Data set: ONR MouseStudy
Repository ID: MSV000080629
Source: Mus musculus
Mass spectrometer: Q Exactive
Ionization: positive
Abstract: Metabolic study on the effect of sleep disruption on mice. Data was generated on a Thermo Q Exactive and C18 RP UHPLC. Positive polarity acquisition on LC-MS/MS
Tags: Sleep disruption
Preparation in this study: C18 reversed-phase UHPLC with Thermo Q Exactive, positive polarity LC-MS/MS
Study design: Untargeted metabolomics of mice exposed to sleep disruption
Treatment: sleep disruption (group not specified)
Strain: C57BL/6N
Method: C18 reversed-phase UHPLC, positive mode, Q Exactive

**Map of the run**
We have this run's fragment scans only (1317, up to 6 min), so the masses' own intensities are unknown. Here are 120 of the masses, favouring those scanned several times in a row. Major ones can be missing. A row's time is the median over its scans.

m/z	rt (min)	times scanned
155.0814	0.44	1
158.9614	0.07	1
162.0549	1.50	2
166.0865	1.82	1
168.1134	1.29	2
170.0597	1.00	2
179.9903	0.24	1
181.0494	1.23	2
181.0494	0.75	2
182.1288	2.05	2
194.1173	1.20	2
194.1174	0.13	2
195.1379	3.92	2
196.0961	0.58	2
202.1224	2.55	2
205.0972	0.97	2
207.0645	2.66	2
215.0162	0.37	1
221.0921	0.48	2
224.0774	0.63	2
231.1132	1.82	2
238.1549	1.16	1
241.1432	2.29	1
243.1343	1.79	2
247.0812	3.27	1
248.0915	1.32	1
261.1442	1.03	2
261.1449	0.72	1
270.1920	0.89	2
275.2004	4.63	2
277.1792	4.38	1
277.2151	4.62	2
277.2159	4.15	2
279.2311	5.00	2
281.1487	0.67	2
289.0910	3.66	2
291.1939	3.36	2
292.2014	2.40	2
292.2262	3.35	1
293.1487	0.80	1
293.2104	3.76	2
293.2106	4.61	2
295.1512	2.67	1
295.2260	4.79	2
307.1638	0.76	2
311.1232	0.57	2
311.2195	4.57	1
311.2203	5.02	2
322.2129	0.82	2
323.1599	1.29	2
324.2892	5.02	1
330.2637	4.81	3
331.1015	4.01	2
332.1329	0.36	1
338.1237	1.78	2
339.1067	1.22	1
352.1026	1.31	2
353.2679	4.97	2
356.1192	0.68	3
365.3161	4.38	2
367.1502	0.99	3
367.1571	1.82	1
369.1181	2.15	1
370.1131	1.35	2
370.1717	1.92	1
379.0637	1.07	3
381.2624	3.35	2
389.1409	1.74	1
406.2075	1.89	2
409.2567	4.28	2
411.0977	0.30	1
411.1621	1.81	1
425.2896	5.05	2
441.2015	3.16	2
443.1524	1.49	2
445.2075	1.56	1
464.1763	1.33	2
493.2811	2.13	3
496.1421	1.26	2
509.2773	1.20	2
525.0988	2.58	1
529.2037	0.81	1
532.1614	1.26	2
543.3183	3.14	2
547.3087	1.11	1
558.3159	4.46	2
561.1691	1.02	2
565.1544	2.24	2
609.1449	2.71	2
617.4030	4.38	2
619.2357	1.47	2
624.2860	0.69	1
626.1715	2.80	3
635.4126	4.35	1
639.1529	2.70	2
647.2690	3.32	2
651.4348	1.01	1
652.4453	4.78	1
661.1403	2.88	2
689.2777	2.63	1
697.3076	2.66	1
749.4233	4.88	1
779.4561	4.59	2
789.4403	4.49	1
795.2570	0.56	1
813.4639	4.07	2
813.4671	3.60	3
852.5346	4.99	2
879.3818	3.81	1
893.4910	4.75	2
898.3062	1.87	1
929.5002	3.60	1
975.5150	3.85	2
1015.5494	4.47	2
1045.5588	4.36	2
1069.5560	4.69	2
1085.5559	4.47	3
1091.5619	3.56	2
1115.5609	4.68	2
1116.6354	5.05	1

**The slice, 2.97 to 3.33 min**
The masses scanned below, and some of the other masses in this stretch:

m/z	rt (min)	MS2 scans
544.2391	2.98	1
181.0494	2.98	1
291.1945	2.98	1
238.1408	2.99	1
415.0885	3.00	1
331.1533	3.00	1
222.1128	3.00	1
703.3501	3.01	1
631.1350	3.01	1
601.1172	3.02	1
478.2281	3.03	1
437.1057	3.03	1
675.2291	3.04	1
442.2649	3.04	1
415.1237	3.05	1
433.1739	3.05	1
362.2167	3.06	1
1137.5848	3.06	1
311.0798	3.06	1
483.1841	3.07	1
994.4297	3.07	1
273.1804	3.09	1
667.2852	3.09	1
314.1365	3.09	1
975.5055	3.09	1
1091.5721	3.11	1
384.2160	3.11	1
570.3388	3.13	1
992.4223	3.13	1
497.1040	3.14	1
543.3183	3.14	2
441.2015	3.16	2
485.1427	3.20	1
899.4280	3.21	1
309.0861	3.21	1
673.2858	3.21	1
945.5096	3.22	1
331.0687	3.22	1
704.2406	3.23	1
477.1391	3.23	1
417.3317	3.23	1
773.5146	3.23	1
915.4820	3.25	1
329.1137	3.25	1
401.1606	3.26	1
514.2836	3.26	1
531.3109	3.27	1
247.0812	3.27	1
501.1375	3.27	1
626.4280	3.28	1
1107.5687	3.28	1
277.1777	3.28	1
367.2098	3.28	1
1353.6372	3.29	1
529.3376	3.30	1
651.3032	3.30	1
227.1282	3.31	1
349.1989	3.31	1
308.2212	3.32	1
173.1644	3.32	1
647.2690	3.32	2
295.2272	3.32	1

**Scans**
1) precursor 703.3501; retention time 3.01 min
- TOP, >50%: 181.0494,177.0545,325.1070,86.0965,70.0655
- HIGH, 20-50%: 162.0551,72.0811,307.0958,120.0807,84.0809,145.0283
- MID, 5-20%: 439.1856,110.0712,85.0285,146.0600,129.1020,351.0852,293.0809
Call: Small ions: 120.0807 C8H10N+, 86.0965 C5H12N+, 84.0809 C5H10N+, 72.0811 C4H10N+, 70.0655 C4H8N+. Possible markers: 120.0807 (phenylalanine immonium), 86.0965 (leucine or isoleucine immonium), 84.0809 (lysine or pipecolate immonium).

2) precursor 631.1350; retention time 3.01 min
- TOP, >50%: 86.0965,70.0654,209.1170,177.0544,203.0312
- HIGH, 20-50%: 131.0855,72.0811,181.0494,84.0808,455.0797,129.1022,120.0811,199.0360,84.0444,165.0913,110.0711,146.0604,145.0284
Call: Small ions: 131.0855 C10H11+, 86.0965 C5H12N+, 84.0808 C5H10N+, 72.0811 C4H10N+, 70.0654 C4H8N+. Possible markers: 84.0808 (lysine or pipecolate immonium), 70.0654 (proline immonium).

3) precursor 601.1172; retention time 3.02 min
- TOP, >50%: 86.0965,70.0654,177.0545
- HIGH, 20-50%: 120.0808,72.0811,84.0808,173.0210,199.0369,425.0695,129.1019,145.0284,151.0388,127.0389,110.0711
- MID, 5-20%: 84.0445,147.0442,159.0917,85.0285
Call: Small ions: 120.0808 C8H10N+, 86.0965 C5H12N+, 84.0808 C5H10N+, 72.0811 C4H10N+, 70.0654 C4H8N+. Possible markers: 120.0808 (phenylalanine immonium), 84.0808 (lysine or pipecolate immonium), 70.0654 (proline immonium).

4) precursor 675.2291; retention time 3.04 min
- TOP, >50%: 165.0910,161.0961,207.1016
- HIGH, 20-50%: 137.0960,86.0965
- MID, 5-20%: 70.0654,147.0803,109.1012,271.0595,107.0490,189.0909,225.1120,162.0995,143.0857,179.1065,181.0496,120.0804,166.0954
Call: Small ions: 143.0857 C11H11+, 120.0804 C8H10N+, 109.1012 C8H13+, 86.0965 C5H12N+, 70.0654 C4H8N+. Possible markers: 86.0965 (leucine or isoleucine immonium), 70.0654 (proline immonium). Tentative formulas, best first: C21H43N2O22+ 0.90.

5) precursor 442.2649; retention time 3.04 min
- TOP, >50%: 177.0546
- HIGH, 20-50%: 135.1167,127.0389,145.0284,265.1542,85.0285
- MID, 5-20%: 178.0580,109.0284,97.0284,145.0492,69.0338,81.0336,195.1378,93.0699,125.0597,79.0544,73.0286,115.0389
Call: C19H40NO10+; most likely C19H36O10 as [M+NH4]+. No structure assigned.

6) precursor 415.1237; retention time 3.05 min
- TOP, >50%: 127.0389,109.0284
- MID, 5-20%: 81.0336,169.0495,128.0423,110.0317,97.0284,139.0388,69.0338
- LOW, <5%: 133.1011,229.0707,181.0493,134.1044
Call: C18H23O11+; most likely C18H22O11 as [M+H]+. No structure assigned.

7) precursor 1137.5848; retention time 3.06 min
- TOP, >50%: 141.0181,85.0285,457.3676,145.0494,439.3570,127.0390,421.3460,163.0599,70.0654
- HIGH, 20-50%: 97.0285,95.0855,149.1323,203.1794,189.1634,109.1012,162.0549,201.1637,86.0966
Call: Small ions: 149.1323 C11H17+, 109.1012 C8H13+, 95.0855 C7H11+, 85.0285 C4H5O2+, 70.0654 C4H8N+. Possible markers: 70.0654 (proline immonium).

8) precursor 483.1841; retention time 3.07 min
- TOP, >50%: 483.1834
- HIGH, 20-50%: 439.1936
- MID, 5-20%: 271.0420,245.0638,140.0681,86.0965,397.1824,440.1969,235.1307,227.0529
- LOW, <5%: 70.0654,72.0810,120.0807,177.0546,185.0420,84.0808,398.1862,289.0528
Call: Losses from the precursor: CO2 to 439.1936, C3H2O3 to 397.1824. Small ions: 120.0807 C8H10N+, 86.0965 C5H12N+, 84.0808 C5H10N+, 72.0810 C4H10N+, 70.0654 C4H8N+. Possible markers: 86.0965 (leucine or isoleucine immonium).

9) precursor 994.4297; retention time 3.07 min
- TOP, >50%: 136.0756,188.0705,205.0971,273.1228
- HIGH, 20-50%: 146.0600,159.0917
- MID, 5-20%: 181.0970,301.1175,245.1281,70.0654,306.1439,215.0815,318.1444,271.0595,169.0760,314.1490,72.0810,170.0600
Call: Small ions: 159.0917 C10H11N2+, 72.0810 C4H10N+, 70.0654 C4H8N+. Possible markers: 159.0917 (tryptophan immonium).

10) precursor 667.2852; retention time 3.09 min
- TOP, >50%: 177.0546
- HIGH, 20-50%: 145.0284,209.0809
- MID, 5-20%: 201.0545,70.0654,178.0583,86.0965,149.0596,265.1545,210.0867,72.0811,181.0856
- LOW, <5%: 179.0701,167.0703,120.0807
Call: Best ion formula, uncertain: C35H43N2O11+.

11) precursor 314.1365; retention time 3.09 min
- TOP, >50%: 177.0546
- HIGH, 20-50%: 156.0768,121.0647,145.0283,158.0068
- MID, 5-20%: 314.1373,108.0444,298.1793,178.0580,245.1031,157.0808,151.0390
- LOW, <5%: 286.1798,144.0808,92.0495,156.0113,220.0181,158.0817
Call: [M+H]+ of C18H19NO4, probably feruloyltyramine, COc1cc(C=CC(=O)NCCc2ccc(O)cc2)ccc1O.
Possible structures for C18H19NO4 [M+H]+ (probability):
- feruloyltyramine, COc1cc(C=CC(=O)NCCc2ccc(O)cc2)ccc1O 0.81
- something else 0.19

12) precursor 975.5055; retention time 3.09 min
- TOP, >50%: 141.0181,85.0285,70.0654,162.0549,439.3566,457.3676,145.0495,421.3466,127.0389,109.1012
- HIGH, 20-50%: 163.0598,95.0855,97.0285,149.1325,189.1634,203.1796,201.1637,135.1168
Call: Small ions: 149.1325 C11H17+, 109.1012 C8H13+, 95.0855 C7H11+, 85.0285 C4H5O2+, 70.0654 C4H8N+. Possible markers: 70.0654 (proline immonium).

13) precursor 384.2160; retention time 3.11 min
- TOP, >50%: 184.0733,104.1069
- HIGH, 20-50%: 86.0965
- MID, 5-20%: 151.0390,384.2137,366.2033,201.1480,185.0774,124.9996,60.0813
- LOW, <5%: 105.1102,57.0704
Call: Fragment formulas: 184.0733 C5H15NO4P+, 151.0390 C8H7O3+, 104.1069 C5H14NO+, 86.0965 C5H12N+. A weak lead: LPC 8:0, C16H34NO7P, [M+H]+.

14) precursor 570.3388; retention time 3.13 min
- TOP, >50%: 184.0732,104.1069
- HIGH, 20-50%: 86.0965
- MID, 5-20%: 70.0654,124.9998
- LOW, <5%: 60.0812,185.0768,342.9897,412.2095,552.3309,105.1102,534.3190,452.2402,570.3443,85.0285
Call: A weak lead: LPC 18:1;O3, C26H52NO10P, [M+H]+.

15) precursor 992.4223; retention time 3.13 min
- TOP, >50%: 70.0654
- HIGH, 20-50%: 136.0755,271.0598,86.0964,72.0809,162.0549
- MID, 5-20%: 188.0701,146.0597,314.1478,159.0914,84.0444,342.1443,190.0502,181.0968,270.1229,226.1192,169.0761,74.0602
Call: [M+H]+ of C50H57N9O13; probably Legumenin, CC(C)C1NC(=O)C2NC(=O)C(Cc3ccc(O)cc3)NC(=O)C3CCCN3C(=O)C3CC(Oc4ccc(cc4)CC(NC1=O)C(=O)NC(C(C)O)C(=O)NC(C(=O)O)Cc1cn2c2ccccc12)C(=O)N3 or a near isomer.
Possible structures for C50H57N9O13 [M+H]+ (probability):
- Legumenin, CC(C)C1NC(=O)C2NC(=O)C(Cc3ccc(O)cc3)NC(=O)C3CCCN3C(=O)C3CC(Oc4ccc(cc4)CC(NC1=O)C(=O)NC(C(C)O)C(=O)NC(C(=O)O)Cc1cn2c2ccccc12)C(=O)N3 0.38
- something else 0.62

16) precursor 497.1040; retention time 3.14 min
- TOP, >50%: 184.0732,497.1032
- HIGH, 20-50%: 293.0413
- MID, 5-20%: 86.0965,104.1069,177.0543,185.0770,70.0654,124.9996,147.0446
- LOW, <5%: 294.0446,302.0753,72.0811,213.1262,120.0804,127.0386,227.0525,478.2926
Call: Small ions: 104.1069 C5H14NO+, 86.0965 C5H12N+, 70.0654 C4H8N+. Possible markers: 104.1069 (choline). Tentative formulas, best first: C20H21N2O13+ 0.30.

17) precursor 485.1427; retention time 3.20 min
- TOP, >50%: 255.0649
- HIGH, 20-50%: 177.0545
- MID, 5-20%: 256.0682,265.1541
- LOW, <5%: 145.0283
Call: Best ion formula, uncertain: C25H25O10+. Likely class: Isoflavonoids.

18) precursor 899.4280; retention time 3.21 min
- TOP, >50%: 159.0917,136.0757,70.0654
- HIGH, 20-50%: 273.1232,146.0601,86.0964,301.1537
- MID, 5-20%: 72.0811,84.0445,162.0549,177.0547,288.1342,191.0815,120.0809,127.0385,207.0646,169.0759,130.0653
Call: Assigned product ions: 159.0917 C10H11N2+, 136.0757 C8H10NO+. Best ion formula, uncertain: C46H59N8O11+.

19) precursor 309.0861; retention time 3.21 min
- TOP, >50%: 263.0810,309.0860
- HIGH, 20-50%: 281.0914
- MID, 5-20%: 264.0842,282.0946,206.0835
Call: Losses from the precursor: CO to 281.0914, CH2O2 to 263.0810. [M+H]+ of C17H12N2O4, probably Flazin, O=C(O)c1cc2c([nH]c3ccccc32)c(-c2ccc(CO)o2)n1.
Possible structures for C17H12N2O4 [M+H]+ (probability):
- Flazin, O=C(O)c1cc2c([nH]c3ccccc32)c(-c2ccc(CO)o2)n1 0.75
- something else 0.25

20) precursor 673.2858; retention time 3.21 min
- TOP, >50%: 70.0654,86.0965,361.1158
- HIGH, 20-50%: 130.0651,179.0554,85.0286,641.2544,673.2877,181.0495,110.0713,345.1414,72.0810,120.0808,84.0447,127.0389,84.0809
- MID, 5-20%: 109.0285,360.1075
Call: Best ion formula, uncertain: C34H42N4NaO9+. The call may need more than this one scan.

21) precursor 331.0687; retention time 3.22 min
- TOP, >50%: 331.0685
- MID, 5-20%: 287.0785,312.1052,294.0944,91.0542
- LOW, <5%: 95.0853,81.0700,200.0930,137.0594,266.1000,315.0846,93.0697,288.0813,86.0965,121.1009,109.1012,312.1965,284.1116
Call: Appears at about the same time as scan 19, and together they fit one molecule, C17H12N2O4, as [M+H]+ there and [M+Na]+ here. That would make the ion C17H12N2NaO4+.

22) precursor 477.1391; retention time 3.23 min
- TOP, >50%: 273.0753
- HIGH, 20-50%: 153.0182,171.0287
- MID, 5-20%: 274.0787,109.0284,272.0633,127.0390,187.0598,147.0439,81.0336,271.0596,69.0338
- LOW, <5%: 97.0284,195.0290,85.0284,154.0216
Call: [M+H]+ of C23H24O11; a weak lead is CC(=O)OCC1OC(Oc2cc(O)c3c(c2)OC(c2ccc(O)cc2)CC3=O)C(O)C(O)C1O or something close to it.
Possible structures for C23H24O11 [M+H]+ (probability):
- CC(=O)OCC1OC(Oc2cc(O)c3c(c2)OC(c2ccc(O)cc2)CC3=O)C(O)C(O)C1O 0.11
- something else 0.89

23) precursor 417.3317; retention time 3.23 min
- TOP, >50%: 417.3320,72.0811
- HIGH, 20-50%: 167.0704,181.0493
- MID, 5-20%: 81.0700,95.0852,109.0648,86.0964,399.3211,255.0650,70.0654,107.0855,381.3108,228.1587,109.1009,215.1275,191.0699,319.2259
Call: Losses from the precursor: H2O to 399.3211, 2 H2O to 381.3108. The ion is C22H45N2O5+. This scan alone may not settle the call.

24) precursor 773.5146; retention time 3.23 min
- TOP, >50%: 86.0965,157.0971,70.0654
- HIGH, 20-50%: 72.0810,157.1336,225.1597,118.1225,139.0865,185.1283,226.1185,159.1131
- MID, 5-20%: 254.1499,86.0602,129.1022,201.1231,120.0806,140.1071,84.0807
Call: Small ions: 118.1225 C6H16NO+, 86.0965 C5H12N+, 86.0602 C4H8NO+, 72.0810 C4H10N+, 70.0654 C4H8N+. Possible markers: 86.0965 (leucine or isoleucine immonium), 70.0654 (proline immonium).

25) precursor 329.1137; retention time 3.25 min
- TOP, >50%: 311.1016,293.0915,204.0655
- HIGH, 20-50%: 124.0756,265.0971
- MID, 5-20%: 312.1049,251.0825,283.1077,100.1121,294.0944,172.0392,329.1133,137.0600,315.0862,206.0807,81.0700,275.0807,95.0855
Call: Losses from the precursor: 2 H2O to 293.0915, CH2O2 to 283.1077, CH2O2 + H2O to 265.0971. C17H17N2O5+; most likely C17H16N2O5 as [M+H]+. No structure assigned.

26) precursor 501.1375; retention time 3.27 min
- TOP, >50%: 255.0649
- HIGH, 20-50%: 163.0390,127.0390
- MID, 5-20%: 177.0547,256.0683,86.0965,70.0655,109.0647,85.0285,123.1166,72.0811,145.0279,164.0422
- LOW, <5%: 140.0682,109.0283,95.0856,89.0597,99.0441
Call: Small ions: 123.1166 C9H15+, 86.0965 C5H12N+, 85.0285 C4H5O2+, 72.0811 C4H10N+, 70.0655 C4H8N+.

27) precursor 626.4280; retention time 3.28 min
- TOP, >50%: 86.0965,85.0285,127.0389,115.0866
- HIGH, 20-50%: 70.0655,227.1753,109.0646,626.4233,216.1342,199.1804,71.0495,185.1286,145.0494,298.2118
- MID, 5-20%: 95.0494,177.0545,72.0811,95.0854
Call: Small ions: 115.0866 C5H11N2O+, 86.0965 C5H12N+, 85.0285 C4H5O2+, 71.0495 C4H7O+, 70.0655 C4H8N+. Possible markers: 70.0655 (proline immonium).

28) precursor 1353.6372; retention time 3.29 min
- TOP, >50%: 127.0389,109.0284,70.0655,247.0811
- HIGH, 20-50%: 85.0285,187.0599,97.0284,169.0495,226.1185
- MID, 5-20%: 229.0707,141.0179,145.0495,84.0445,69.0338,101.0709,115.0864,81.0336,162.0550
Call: Small ions: 101.0709 C4H9N2O+, 85.0285 C4H5O2+, 84.0445 C4H6NO+, 70.0655 C4H8N+, 69.0338 C4H5O+. Possible markers: 70.0655 (proline immonium).

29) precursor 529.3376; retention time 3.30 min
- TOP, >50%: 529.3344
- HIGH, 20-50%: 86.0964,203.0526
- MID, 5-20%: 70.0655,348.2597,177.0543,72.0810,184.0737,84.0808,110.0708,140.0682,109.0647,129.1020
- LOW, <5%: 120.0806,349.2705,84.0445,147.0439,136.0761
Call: Small ions: 110.0708 C5H8N3+, 86.0964 C5H12N+, 84.0808 C5H10N+, 72.0810 C4H10N+, 70.0655 C4H8N+. Possible markers: 110.0708 (histidine immonium), 84.0808 (lysine or pipecolate immonium), 70.0655 (proline immonium).

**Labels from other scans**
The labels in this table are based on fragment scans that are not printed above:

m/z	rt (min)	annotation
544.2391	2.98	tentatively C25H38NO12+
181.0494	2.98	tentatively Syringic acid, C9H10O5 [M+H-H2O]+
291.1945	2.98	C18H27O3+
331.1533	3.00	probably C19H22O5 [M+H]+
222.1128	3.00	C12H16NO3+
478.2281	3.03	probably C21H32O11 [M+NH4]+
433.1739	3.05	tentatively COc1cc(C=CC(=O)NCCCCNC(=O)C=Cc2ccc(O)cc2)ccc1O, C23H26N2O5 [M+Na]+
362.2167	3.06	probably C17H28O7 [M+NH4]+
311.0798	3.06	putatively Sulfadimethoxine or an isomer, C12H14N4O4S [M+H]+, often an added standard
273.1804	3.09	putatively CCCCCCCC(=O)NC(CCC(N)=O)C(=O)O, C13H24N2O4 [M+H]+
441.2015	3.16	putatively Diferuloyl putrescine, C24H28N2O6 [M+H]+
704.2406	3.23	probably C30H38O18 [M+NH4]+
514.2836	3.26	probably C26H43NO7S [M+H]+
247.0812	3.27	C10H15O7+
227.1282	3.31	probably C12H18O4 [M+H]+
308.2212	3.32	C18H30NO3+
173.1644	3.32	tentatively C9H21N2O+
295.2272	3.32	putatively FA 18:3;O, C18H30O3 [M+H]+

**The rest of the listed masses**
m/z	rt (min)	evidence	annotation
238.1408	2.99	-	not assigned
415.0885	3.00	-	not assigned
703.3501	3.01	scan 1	not assigned
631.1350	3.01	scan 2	not assigned
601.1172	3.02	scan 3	not assigned
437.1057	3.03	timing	probably [M+Na]+ of the molecule that gives 415.1237 (C18H22O11)
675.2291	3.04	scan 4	not assigned
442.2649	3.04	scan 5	probably C19H36O10 [M+NH4]+
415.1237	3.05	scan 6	probably C18H22O11 [M+H]+
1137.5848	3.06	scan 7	not assigned
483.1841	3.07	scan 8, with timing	probably [M+Na]+ of the molecule that gives 478.2281 (C21H32O11)
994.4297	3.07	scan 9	not assigned
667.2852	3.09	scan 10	tentatively C35H43N2O11+
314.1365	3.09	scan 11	likely feruloyltyramine, C18H19NO4 [M+H]+
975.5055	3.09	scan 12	not assigned
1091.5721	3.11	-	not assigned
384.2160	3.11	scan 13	tentatively LPC 8:0, C16H34NO7P [M+H]+
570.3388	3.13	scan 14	tentatively LPC 18:1;O3, C26H52NO10P [M+H]+
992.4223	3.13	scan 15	likely Legumenin or an isomer, C50H57N9O13 [M+H]+
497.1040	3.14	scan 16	not assigned
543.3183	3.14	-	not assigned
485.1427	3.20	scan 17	tentatively C25H25O10+
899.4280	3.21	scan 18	tentatively C46H59N8O11+
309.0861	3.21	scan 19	likely Flazin, C17H12N2O4 [M+H]+
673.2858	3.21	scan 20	tentatively C34H42N4NaO9+
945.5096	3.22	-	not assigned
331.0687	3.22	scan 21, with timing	probably [M+Na]+ of the molecule that gives 309.0861 (likely Flazin)
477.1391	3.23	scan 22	tentatively CC(=O)OCC1OC(Oc2cc(O)c3c(c2)OC(c2ccc(O)cc2)CC3=O)C(O)C(O)C1O or an isomer, C23H24O11 [M+H]+
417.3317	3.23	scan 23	probably C22H45N2O5+
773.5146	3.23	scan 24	not assigned
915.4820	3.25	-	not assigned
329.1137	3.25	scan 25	probably C17H16N2O5 [M+H]+
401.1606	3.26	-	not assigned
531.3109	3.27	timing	probably [M+NH4]+ of the molecule that gives 514.2836 (C26H43NO7S)
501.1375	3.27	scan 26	not assigned
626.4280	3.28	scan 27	not assigned
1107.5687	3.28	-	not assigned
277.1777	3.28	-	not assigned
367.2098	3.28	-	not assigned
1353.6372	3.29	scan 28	not assigned
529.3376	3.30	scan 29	not assigned
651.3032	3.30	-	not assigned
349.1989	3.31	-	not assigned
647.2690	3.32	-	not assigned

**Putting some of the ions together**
- At 3.03 min, 2 masses probably come from one molecule, C21H32O11: 478.2281 [M+NH4]+ and 483.1841 [M+Na]+.
- At 3.05 min, 2 masses probably come from one molecule, C18H22O11: 415.1237 [M+H]+ and 437.1057 [M+Na]+.
- At 3.21 min, 2 masses probably come from one molecule, likely Flazin (C17H12N2O4): 309.0861 [M+H]+ and 331.0687 [M+Na]+.
- At 3.26 min, 2 masses probably come from one molecule, C26H43NO7S: 514.2836 [M+H]+ and 531.3109 [M+NH4]+.